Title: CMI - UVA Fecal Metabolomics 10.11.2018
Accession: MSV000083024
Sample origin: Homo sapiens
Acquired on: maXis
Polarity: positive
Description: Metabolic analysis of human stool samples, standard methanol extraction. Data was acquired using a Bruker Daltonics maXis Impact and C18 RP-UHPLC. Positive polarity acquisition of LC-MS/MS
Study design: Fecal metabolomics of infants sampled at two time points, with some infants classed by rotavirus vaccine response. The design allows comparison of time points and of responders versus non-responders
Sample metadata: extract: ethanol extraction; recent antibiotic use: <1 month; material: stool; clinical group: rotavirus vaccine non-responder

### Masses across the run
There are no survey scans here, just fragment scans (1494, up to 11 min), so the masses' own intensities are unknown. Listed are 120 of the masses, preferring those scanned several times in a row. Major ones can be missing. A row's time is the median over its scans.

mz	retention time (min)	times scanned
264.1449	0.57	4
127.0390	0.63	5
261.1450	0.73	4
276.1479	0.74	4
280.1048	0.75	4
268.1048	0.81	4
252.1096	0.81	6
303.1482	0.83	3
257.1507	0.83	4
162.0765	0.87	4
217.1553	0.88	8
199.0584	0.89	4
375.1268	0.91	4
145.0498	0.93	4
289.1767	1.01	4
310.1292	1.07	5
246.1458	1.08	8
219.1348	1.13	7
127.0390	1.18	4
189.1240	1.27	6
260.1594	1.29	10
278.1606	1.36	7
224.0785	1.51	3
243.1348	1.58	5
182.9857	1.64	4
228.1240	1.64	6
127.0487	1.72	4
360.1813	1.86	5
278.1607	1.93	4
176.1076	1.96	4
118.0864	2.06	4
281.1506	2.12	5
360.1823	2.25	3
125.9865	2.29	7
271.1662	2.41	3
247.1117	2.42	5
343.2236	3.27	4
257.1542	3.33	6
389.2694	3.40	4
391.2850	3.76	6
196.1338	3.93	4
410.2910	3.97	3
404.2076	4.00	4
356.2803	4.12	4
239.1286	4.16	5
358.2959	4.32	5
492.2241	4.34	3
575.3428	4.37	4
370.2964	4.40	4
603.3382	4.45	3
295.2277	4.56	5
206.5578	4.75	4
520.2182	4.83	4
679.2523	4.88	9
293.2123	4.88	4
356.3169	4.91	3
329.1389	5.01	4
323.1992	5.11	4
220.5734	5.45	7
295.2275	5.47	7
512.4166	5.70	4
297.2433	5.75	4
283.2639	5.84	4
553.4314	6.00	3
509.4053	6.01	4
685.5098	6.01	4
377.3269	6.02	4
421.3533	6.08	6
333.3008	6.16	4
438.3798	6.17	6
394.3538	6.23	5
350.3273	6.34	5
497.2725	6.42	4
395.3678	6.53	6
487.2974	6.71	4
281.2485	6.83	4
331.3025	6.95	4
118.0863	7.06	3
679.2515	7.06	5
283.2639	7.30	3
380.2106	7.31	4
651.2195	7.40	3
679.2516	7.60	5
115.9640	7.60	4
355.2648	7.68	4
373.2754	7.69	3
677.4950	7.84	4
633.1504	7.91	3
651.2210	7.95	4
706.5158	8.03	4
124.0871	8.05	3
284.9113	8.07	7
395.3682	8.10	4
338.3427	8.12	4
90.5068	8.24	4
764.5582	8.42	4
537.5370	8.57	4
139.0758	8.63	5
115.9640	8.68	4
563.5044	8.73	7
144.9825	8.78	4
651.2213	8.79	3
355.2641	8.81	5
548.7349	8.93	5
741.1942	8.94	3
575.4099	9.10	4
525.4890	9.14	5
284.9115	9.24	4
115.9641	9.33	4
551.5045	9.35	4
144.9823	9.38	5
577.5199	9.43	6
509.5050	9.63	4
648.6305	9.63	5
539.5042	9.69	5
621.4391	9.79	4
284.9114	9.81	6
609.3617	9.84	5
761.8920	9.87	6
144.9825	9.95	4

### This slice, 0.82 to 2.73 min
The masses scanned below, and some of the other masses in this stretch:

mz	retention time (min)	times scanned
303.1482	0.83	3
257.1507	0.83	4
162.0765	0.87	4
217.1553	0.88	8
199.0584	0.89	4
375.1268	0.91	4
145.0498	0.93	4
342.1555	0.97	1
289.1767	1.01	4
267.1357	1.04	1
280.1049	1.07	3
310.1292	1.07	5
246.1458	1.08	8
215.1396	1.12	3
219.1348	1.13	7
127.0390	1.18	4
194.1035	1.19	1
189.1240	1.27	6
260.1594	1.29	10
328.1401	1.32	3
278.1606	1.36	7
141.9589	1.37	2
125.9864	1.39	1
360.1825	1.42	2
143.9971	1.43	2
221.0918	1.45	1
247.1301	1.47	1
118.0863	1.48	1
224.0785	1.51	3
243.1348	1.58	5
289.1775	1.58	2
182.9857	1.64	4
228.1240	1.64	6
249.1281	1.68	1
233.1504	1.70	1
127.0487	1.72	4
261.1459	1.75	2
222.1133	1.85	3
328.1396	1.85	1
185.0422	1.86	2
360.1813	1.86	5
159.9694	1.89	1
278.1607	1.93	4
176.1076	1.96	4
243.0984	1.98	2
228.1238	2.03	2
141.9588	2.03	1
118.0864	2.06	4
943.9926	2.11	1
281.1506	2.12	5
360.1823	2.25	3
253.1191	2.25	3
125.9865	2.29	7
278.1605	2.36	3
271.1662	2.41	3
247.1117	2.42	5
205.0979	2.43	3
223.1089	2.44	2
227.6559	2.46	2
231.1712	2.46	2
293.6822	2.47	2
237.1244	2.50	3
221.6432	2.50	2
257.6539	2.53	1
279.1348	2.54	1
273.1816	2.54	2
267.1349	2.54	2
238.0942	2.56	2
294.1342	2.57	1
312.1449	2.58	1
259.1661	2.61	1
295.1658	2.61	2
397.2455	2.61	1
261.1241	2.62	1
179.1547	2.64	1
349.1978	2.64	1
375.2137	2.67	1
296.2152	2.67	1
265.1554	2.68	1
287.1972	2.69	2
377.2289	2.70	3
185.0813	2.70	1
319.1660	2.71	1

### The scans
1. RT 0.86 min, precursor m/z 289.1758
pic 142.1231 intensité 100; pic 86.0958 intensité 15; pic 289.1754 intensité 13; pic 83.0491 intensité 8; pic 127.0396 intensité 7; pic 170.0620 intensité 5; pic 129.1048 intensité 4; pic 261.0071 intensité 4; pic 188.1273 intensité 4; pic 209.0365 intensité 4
Precursor loses C8H13NO5 to 86.0958. Low-mass fragments fit 142.1231 C8H16NO+, 86.0958 C5H12N+, 83.0491 C5H7O+. Formula candidates: C13H25N2O5+ 0.18. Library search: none.

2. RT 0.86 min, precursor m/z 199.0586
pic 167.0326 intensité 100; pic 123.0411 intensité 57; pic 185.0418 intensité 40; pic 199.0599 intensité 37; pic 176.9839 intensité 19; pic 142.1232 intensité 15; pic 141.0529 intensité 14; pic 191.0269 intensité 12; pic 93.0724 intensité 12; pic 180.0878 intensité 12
Precursor loses CH4O to 167.0326. No confident formula. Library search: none.

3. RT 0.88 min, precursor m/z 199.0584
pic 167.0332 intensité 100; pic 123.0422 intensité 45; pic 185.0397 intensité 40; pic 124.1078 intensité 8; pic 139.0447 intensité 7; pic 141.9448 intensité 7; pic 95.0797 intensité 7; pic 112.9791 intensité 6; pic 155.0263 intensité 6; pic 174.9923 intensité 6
Tentative composition C7H12NaO5+. This ion alone may not settle the call. Much of the strong signal is not assigned to this ion.

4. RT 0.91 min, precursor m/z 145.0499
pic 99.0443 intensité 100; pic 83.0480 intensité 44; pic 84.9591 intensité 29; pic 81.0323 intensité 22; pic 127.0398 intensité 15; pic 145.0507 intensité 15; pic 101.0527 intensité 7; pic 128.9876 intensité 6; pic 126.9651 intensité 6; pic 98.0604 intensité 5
Ion formula C6H9O4+; adduct and structure open. A better scan would help confirm this. Confidence 0.98.
Peaks: 145.0507 = C6H9O4+ precursor | 127.0398 = C6H7O3+ (H2O lost) | 99.0443 = C5H7O2+ (CH2O2 lost)

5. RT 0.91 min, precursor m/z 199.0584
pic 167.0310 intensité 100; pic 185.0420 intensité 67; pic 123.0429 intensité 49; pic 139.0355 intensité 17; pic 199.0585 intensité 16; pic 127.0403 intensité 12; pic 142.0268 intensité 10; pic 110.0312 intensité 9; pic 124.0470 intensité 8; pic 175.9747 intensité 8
Tentative composition C7H12NaO5+. This ion alone may not settle the call. Confidence 0.64.
Peaks: 199.0585 = C7H12NaO5+ precursor | 185.0420 = C6H10NaO5+ (CH2 lost) | 167.0310 = C6H8NaO4+ (CH4O lost) | 139.0355 = C5H8NaO3+ (C2H4O2 lost)

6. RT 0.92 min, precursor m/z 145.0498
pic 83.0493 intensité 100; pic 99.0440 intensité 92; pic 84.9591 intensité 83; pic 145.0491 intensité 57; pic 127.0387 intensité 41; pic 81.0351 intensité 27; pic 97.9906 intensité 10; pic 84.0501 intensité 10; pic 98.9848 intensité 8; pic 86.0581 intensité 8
Ion formula C6H9O4+; adduct and structure open. Confidence 1.00.
Peaks: 145.0491 = C6H9O4+ precursor | 127.0387 = C6H7O3+ (H2O lost) | 99.0440 = C5H7O2+ (CH2O2 lost) | 83.0493 = C5H7O+ (CH2O3 lost)

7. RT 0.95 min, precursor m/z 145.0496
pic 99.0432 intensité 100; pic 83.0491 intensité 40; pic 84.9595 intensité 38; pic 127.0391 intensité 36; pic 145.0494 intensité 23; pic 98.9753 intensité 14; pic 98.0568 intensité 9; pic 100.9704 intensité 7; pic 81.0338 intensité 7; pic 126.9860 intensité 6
Ion formula C6H9O4+; adduct and structure open. A better scan would help confirm this. Confidence 0.98.
Peaks: 145.0494 = C6H9O4+ precursor | 127.0391 = C6H7O3+ (H2O lost) | 99.0432 = C5H7O2+ (CH2O2 lost) | 83.0491 = C5H7O+ (CH2O3 lost) | 81.0338 = C5H5O+ (CH2O2 + H2O lost)

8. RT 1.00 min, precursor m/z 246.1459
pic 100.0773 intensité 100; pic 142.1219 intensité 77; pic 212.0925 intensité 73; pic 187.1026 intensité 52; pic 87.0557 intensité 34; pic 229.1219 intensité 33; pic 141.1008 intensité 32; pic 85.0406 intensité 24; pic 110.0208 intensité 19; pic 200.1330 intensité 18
Tentative composition C10H20N3O4+. A better scan would help confirm this. Much of the strong signal is not assigned to this ion.

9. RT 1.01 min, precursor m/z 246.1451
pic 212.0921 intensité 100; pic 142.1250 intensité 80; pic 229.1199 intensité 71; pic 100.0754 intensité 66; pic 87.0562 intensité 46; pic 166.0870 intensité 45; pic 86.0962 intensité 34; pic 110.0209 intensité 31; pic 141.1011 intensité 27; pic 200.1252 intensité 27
Tentative composition C10H20N3O4+.

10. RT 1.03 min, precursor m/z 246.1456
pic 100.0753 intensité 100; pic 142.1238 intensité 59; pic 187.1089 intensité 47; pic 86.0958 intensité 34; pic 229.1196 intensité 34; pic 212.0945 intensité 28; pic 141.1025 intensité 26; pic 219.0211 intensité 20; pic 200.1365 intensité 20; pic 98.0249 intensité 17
Likely formula C10H19N3O4 ([M+H]+, ion C10H20N3O4+).

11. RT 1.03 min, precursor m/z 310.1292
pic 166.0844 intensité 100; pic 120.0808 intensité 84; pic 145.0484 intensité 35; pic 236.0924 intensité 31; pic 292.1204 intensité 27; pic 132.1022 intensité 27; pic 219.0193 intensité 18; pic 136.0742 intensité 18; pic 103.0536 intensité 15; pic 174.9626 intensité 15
Likely formula C15H19NO6 ([M+H]+, ion C15H20NO6+). Confidence 0.76.
Peaks: 236.0924 = C12H14NO4+ (C3H6O2 lost) | 132.1022 = C6H14NO2+ (C9H6O4 lost) | 120.0808 = C8H10N+ (C7H10O6 lost) | 103.0536 = C8H7+

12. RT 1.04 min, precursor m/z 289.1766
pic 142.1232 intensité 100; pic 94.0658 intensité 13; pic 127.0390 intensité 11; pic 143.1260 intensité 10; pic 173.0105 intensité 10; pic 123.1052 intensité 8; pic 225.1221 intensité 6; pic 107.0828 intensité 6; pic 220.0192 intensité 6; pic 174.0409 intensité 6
Tentative composition C13H25N2O5+. Confidence 0.57.
Peaks: 142.1232 = C8H16NO+ (C5H9NO4 lost) | 127.0390 = C6H7O3+ (C7H18N2O2 lost) | 94.0658 = C6H8N+ (C7H17NO5 lost)

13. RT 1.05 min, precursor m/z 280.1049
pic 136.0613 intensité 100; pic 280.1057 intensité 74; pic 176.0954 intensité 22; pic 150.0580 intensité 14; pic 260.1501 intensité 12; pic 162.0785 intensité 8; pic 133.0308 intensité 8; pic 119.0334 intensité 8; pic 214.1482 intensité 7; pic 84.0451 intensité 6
No confident formula. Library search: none.

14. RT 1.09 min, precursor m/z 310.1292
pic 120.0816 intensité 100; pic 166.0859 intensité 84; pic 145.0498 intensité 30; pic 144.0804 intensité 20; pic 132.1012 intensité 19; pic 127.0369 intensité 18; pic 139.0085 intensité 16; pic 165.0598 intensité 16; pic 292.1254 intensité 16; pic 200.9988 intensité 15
Ion formula C15H20NO6+; adduct and structure open. Confidence 0.91.
Peaks: 166.0859 = C9H12NO2+ (C6H8O4 lost) | 145.0498 = C6H9O4+ (C9H11NO2 lost) | 144.0804 = C10H10N+ (C5H10O6 lost) | 132.1012 = C6H14NO2+ (C9H6O4 lost) | 120.0816 = C8H10N+ (C7H10O6 lost)

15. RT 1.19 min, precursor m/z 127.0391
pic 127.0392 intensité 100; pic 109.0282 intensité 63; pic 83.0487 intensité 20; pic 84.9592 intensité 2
Ion formula C6H7O3+; adduct and structure open. Confidence 0.99.
Peaks: 127.0392 = C6H7O3+ precursor | 109.0282 = C6H5O2+ (H2O lost) | 83.0487 = C5H7O+ (CO2 lost)

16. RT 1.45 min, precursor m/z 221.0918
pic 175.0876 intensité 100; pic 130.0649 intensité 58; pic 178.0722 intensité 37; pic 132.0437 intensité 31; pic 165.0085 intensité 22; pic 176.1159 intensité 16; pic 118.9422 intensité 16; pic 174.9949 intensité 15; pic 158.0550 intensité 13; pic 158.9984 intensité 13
Low-mass fragments fit 130.0649 C9H8N+. No confident formula. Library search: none.

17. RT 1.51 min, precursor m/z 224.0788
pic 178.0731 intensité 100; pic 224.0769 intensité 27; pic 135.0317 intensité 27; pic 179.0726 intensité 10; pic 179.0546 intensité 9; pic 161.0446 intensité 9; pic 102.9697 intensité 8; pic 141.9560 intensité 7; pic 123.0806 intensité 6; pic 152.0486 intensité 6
Likely formula C8H9N5O3 ([M+H]+, ion C8H10N5O3+). Confidence 0.76.
Peaks: 224.0769 = C8H10N5O3+ precursor | 178.0731 = C7H8N5O+ (CH2O2 lost)
Possible structures for C8H9N5O3 [M+H]+ (probability): 2-[(6-oxo-1,7-dihydropurin-2-yl)amino]propanoic acid, CC(Nc1nc2nc[nH]c2c(=O)[nH]1)C(=O)O (0.21) | N2-Carboxyethyl-guanine, O=C(O)CCNc1nc2nc[nH]c2c(=O)[nH]1 (0.08) | not listed (0.71)

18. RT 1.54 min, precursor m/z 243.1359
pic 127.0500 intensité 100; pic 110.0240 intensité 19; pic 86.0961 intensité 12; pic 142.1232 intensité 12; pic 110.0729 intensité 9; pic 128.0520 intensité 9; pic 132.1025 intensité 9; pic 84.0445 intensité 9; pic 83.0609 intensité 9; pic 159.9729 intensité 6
Low-mass fragments fit 110.0240 C5H4NO2+, 86.0961 C5H12N+, 84.0445 C4H6NO+, 83.0609 C4H7N2+. No confident formula. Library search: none.

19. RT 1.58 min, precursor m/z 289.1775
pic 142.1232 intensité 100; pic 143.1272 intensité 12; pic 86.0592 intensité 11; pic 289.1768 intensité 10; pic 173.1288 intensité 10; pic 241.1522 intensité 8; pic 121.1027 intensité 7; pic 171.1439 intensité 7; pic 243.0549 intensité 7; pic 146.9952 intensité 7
Low-mass fragments fit 173.1288 C8H17N2O2+, 142.1232 C8H16NO+. No confident formula. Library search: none.

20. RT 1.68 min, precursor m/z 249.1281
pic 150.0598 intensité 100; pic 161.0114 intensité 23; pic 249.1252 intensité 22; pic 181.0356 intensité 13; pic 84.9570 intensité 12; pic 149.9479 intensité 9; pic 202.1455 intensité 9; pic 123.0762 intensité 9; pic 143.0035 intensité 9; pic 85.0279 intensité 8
Low-mass fragments fit 85.0279 C4H5O2+. No confident formula. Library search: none.

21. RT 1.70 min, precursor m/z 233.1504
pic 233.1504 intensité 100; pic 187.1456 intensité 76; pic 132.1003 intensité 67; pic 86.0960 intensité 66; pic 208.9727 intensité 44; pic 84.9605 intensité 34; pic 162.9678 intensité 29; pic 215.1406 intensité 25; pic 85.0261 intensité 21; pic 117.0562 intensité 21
Ion formula C10H21N2O4+; adduct and structure open.

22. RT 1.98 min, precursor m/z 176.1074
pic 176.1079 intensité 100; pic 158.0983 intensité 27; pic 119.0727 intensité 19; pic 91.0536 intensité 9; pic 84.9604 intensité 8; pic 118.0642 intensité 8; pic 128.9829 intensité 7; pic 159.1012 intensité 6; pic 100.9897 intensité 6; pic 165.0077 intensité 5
Likely formula C11H13NO ([M+H]+, ion C11H14NO+).

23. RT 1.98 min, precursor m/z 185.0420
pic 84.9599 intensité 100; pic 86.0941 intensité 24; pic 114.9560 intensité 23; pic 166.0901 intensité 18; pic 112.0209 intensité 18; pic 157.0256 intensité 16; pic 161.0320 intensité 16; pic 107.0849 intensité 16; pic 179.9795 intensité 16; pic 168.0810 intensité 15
No confident formula. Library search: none.

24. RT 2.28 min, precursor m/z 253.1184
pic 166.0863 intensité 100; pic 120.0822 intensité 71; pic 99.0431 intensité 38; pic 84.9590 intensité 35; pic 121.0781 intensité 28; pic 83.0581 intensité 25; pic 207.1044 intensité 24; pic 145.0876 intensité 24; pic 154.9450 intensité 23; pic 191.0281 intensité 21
Tentative composition C12H17N2O4+. Much of the strong signal is not assigned to this ion.

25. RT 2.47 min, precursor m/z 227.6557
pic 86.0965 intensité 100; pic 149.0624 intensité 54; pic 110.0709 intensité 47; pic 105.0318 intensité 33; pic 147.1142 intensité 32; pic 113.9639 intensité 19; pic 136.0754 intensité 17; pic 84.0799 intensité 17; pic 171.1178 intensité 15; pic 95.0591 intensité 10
No confident formula. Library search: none.

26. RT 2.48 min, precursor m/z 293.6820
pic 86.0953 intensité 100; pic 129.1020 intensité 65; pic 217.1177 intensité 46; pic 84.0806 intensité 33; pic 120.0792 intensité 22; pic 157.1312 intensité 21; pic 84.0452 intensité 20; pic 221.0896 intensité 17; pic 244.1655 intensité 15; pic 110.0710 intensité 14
Low-mass fragments fit 84.0806 C5H10N+. No confident formula. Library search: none.

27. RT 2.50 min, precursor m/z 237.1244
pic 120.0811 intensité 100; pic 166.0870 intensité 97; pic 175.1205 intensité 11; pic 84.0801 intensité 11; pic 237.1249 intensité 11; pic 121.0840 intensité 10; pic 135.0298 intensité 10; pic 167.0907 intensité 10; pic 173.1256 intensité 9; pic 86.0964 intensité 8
Tentatively Ala-phe, CC(N)C(=O)NC(Cc1ccccc1)C(=O)O or a related isomer (C12H16N2O3, [M+H]+). A better scan would help confirm this. Confidence 0.54.
Peaks: 237.1249 = C12H17N2O3+ precursor | 166.0870 = C9H12NO2+ (C3H5NO lost) | 120.0811 = C8H10N+ (C4H7NO3 lost) | 86.0964 = C5H12N+ (C7H5NO3 lost) | 84.0801 = C5H10N+ (C7H7NO3 lost)
Possible structures for C12H16N2O3 [M+H]+ (probability): Ala-phe, CC(N)C(=O)NC(Cc1ccccc1)C(=O)O (0.29) | beta-Ala-Phe, NCCC(=O)NC(Cc1ccccc1)C(=O)O (0.19) | not listed (0.52)

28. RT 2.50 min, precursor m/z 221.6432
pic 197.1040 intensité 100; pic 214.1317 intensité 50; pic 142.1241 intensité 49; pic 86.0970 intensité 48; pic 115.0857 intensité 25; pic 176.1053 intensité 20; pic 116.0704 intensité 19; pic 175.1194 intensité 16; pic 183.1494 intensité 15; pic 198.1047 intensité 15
No confident formula. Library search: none.

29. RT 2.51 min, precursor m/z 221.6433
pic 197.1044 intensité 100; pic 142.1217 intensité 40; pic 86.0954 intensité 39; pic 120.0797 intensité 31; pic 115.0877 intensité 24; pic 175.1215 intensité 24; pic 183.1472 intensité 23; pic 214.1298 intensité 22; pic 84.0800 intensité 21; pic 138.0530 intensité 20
No confident formula. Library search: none.

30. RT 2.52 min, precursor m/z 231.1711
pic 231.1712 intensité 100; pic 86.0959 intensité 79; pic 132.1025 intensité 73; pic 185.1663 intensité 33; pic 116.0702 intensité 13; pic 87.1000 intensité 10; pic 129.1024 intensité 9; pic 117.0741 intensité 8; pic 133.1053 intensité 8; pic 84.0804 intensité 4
Likely formula C11H22N2O3 ([M+H]+, ion C11H23N2O3+). Confidence 0.97. Class: Carboxylic acids and derivatives.
Peaks: 231.1712 = C11H23N2O3+ precursor | 132.1025 = C6H14NO2+ (C5H9NO lost) | 129.1024 = C6H13N2O+ (C5H10O2 lost) | 116.0702 = C5H10NO2+ (C6H13NO lost) | 86.0959 = C5H12N+ (C6H11NO3 lost) | 84.0804 = C5H10N+ (C6H13NO3 lost)
Possible structures for C11H22N2O3 [M+H]+ (probability): Valylleucine, CC(C)CC(NC(=O)C(N)C(C)C)C(=O)O (0.07) | ValylIsoleucine, CCC(C)C(NC(=O)C(N)C(C)C)C(=O)O (0.07) | Leucylvaline, CC(C)CC(N)C(=O)NC(C(=O)O)C(C)C (0.05) | CCCCNCC(=O)NC(C(=O)O)C(C)C (0.03) | 2-(5-aminopentanoylamino)-4-methylpentanoic acid, CC(C)CC(NC(=O)CCCCN)C(=O)O (0.03) | not listed (0.75)

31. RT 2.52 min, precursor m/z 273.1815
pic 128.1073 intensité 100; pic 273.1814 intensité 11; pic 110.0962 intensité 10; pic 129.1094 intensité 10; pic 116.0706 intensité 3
Likely formula C13H24N2O4 ([M+H]+, ion C13H25N2O4+). Confidence 0.99. Class: Carboxylic acids and derivatives.
Peaks: 273.1814 = C13H25N2O4+ precursor | 128.1073 = C7H14NO+ (C6H11NO3 lost) | 110.0962 = C7H12N+ (C6H13NO4 lost)
Possible structures for C13H24N2O4 [M+H]+ (probability): CC1CN(CC(=O)NC(C(=O)O)C(C)C)CC(C)O1 (0.15) | not listed (0.85)

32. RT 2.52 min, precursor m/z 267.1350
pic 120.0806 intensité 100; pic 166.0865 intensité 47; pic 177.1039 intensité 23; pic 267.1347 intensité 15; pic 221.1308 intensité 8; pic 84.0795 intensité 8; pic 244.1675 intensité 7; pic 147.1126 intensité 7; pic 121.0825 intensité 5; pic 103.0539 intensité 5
Likely formula C13H18N2O4 ([M+H]+, ion C13H19N2O4+). Confidence 0.84. Class: Carboxylic acids and derivatives. A better scan would help confirm this.
Peaks: 267.1347 = C13H19N2O4+ precursor | 166.0865 = C9H12NO2+ (C4H7NO2 lost) | 147.1126 = C6H15N2O2+ (C7H4O2 lost) | 120.0806 = C8H10N+ (C5H9NO4 lost) | 103.0539 = C8H7+ (C5H12N2O4 lost)
Possible structures for C13H18N2O4 [M+H]+ (probability): H-Thr-Phe-OH, CC(O)C(N)C(=O)NC(Cc1ccccc1)C(=O)O (0.29) | 2-(2-hydroxypropylcarbamoylamino)-3-phenylpropanoic acid, CC(O)CNC(=O)NC(Cc1ccccc1)C(=O)O (0.03) | not listed (0.68)

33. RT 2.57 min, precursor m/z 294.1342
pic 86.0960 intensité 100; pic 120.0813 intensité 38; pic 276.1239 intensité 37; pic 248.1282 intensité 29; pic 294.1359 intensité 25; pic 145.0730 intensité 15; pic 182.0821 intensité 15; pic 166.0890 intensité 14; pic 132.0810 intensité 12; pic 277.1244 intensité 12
Ion formula C15H20NO5+; adduct and structure open. Confidence 0.99.
Peaks: 294.1359 = C15H20NO5+ precursor | 276.1239 = C15H18NO4+ (H2O lost) | 248.1282 = C14H18NO3+ (CH2O2 lost) | 132.0810 = C9H10N+ (C6H10O5 lost) | 120.0813 = C8H10N+ (C7H10O5 lost) | 86.0960 = C5H12N+

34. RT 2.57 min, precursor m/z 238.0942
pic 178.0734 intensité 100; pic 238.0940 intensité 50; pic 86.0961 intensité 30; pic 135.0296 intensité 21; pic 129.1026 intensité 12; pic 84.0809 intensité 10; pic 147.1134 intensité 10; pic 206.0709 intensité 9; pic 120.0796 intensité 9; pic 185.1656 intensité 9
Precursor loses C2H4O2 to 178.0734. Formula candidates: C9H12N5O3+ 0.66. Top candidate: [M+H]+ of C9H11N5O3. Under C9H12N5O3+: assigned ions: 135.0296 C5H3N4O+, 84.0809 C5H10N+. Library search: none.

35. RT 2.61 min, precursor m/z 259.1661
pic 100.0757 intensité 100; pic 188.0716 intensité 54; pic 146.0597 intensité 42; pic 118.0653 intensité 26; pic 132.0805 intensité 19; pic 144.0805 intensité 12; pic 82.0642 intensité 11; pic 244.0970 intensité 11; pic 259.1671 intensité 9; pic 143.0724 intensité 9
Likely formula C12H22N2O4 ([M+H]+, ion C12H23N2O4+). Confidence 0.86. Class: Carboxylic acids and derivatives. A better scan would help confirm this.
Peaks: 259.1671 = C12H23N2O4+ precursor | 146.0597 = C9H8NO+ | 144.0805 = C10H10N+ | 132.0805 = C9H10N+ | 118.0653 = C8H8N+ | 100.0757 = C5H10NO+ (C7H13NO3 lost) | 82.0642 = C5H8N+ (C7H15NO4 lost)

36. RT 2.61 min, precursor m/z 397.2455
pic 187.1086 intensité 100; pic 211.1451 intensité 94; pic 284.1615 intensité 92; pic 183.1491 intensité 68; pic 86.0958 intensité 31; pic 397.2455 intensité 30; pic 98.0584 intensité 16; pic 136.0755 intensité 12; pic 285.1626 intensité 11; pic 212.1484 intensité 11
Likely formula C19H32N4O5 ([M+H]+, ion C19H33N4O5+). Confidence 0.98. Class: Polypeptides.
Peaks: 397.2455 = C19H33N4O5+ precursor | 284.1615 = C15H24O5+• | 183.1491 = C10H19N2O+ | 136.0755 = C8H10NO+ | 86.0958 = C5H12N+
Possible structures for C19H32N4O5 [M+H]+ (probability): CCC(C)C(N)C(=O)N1CCCC1C(=O)N1CCCC1C(=O)NC(C)C(=O)O (in silico) (0.09) | CC(C)CC(N)C(=O)N1CCCC1C(=O)N1CCCC1C(=O)NC(C)C(=O)O (in silico) (0.08) | not listed (0.83)

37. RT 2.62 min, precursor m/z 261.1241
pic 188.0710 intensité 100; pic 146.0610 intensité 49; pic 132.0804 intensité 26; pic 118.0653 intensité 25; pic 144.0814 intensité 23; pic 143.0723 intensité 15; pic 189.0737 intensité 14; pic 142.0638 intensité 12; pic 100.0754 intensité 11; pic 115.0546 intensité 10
Tentatively 3-(1H-indol-3-yl)-2-(2-oxopropylamino)propanoic acid, CC(=O)CNC(Cc1c[nH]c2ccccc12)C(=O)O or a related isomer (C14H16N2O3, [M+H]+). Confidence 0.50.
Peaks: 188.0710 = C11H10NO2+ (C3H7NO lost) | 144.0814 = C10H10N+ (C4H7NO3 lost) | 143.0723 = C10H9N+• | 132.0804 = C9H10N+ (C5H7NO3 lost) | 118.0653 = C8H8N+ (C6H9NO3 lost) | 115.0546 = C9H7+ (C5H10N2O3 lost) | 100.0754 = C5H10NO+ (C9H7NO2 lost)
Possible structures for C14H16N2O3 [M+H]+ (probability): 3-(1H-indol-3-yl)-2-(2-oxopropylamino)propanoic acid, CC(=O)CNC(Cc1c[nH]c2ccccc12)C(=O)O (0.32) | not listed (0.68)

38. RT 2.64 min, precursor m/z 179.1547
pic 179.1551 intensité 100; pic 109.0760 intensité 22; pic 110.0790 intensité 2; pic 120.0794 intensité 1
Ion formula C11H19N2+; adduct and structure open. Confidence 1.00.
Peaks: 179.1551 = C11H19N2+ precursor | 109.0760 = C6H9N2+ (C5H10 lost)

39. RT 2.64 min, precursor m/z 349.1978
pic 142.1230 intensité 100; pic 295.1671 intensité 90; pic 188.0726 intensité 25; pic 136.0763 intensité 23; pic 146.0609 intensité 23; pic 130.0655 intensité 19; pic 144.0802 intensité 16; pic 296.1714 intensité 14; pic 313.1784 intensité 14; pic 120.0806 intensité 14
Low-mass fragments fit 144.0802 C10H10N+, 142.1230 C8H16NO+, 130.0655 C9H8N+, 120.0806 C8H10N+. No confident formula. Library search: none.

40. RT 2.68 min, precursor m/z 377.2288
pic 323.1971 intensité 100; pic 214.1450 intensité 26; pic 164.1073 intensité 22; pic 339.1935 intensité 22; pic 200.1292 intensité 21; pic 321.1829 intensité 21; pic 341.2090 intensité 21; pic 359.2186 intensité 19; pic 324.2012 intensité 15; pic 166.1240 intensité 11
Formula candidates: C17H33N2O7+ 0.80. Top candidate: [M+H]+ of C17H32N2O7. Under C17H33N2O7+: assigned ions: 359.2186 C17H31N2O6+, 323.1971 C17H27N2O4+, 164.1073 C10H14NO+. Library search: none.

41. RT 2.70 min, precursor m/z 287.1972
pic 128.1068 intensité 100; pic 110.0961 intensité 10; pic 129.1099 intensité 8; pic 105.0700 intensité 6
Likely formula C14H26N2O4 ([M+H]+, ion C14H27N2O4+). Confidence 0.99. Class: Carboxylic acids and derivatives.
Peaks: 128.1068 = C7H14NO+ (C7H13NO3 lost) | 110.0961 = C7H12N+ (C7H15NO4 lost) | 105.0700 = C8H9+

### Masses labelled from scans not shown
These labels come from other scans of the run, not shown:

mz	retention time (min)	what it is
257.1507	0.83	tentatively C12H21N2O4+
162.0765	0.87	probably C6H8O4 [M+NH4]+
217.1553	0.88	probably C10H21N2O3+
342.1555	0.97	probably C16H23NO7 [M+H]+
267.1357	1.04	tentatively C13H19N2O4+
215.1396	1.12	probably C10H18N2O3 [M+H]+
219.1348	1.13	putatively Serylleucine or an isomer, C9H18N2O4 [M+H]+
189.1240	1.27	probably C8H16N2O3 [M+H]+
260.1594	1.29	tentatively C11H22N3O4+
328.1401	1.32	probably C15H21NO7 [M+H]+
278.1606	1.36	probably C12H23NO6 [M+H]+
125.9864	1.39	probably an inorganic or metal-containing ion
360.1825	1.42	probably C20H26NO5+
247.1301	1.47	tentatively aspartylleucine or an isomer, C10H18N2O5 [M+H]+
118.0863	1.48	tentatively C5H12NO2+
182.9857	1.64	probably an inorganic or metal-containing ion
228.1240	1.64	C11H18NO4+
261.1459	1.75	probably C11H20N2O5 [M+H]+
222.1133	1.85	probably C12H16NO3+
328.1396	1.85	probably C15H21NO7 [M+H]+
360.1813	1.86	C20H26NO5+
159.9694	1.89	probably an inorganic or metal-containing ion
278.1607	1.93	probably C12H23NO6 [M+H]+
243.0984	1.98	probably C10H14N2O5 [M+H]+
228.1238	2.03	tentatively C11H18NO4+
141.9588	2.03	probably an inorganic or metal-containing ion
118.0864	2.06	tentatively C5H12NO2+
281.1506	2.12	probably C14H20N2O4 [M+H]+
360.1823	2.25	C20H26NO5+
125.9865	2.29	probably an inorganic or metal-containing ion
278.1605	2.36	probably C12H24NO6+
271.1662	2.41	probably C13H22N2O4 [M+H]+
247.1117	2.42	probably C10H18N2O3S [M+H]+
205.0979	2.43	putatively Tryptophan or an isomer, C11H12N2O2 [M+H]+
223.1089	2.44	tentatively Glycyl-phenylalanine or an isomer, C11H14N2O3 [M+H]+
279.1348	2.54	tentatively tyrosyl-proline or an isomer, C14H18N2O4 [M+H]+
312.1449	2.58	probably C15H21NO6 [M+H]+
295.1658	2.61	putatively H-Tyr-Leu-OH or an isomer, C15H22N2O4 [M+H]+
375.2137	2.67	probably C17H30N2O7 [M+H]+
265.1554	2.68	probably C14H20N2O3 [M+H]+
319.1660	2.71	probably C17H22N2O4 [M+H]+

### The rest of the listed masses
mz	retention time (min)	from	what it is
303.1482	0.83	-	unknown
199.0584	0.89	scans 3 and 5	tentatively C7H12NaO5+ (the spectrum may be mixed)
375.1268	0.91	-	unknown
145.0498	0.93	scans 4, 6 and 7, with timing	probably [M+H]+ of the molecule that gives 162.0765 (C6H8O4)
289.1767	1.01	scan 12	tentatively C13H25N2O5+
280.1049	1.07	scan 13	unknown
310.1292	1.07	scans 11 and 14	probably C15H19NO6 [M+H]+
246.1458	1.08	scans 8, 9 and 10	probably C10H19N3O4 [M+H]+
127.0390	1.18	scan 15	C6H7O3+
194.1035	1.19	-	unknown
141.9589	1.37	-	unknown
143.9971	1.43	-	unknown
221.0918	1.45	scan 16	unknown
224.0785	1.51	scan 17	probably C8H9N5O3 [M+H]+
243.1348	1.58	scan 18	unknown
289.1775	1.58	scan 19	unknown
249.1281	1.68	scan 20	unknown
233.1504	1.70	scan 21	probably C10H21N2O4+
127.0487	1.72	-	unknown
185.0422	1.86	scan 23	unknown
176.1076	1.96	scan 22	probably C11H13NO [M+H]+
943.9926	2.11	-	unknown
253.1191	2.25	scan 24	tentatively C12H17N2O4+ (the spectrum may be mixed)
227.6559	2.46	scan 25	unknown
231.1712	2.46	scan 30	probably C11H22N2O3 [M+H]+
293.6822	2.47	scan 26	unknown
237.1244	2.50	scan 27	tentatively Ala-phe or an isomer, C12H16N2O3 [M+H]+
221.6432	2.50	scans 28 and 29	unknown
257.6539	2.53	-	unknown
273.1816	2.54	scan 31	probably C13H24N2O4 [M+H]+
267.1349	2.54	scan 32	probably C13H18N2O4 [M+H]+
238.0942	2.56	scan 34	unknown
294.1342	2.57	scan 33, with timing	probably [M+H-H2O]+ of the molecule that gives 312.1449 (C15H21NO6)
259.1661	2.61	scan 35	probably C12H22N2O4 [M+H]+
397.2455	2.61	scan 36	probably C19H32N4O5 [M+H]+
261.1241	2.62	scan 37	tentatively 3-(1H-indol-3-yl)-2-(2-oxopropylamino)propanoic acid or an isomer, C14H16N2O3 [M+H]+
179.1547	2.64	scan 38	C11H19N2+
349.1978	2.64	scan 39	unknown
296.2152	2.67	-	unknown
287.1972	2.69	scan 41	probably C14H26N2O4 [M+H]+
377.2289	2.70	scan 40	unknown
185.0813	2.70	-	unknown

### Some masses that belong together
- At 0.87 min, 2 masses probably come from one molecule, C6H8O4: 162.0765 [M+NH4]+ and 145.0498 [M+H]+.
- At 2.58 min, 2 masses probably come from one molecule, C15H21NO6: 312.1449 [M+H]+ and 294.1342 [M+H-H2O]+.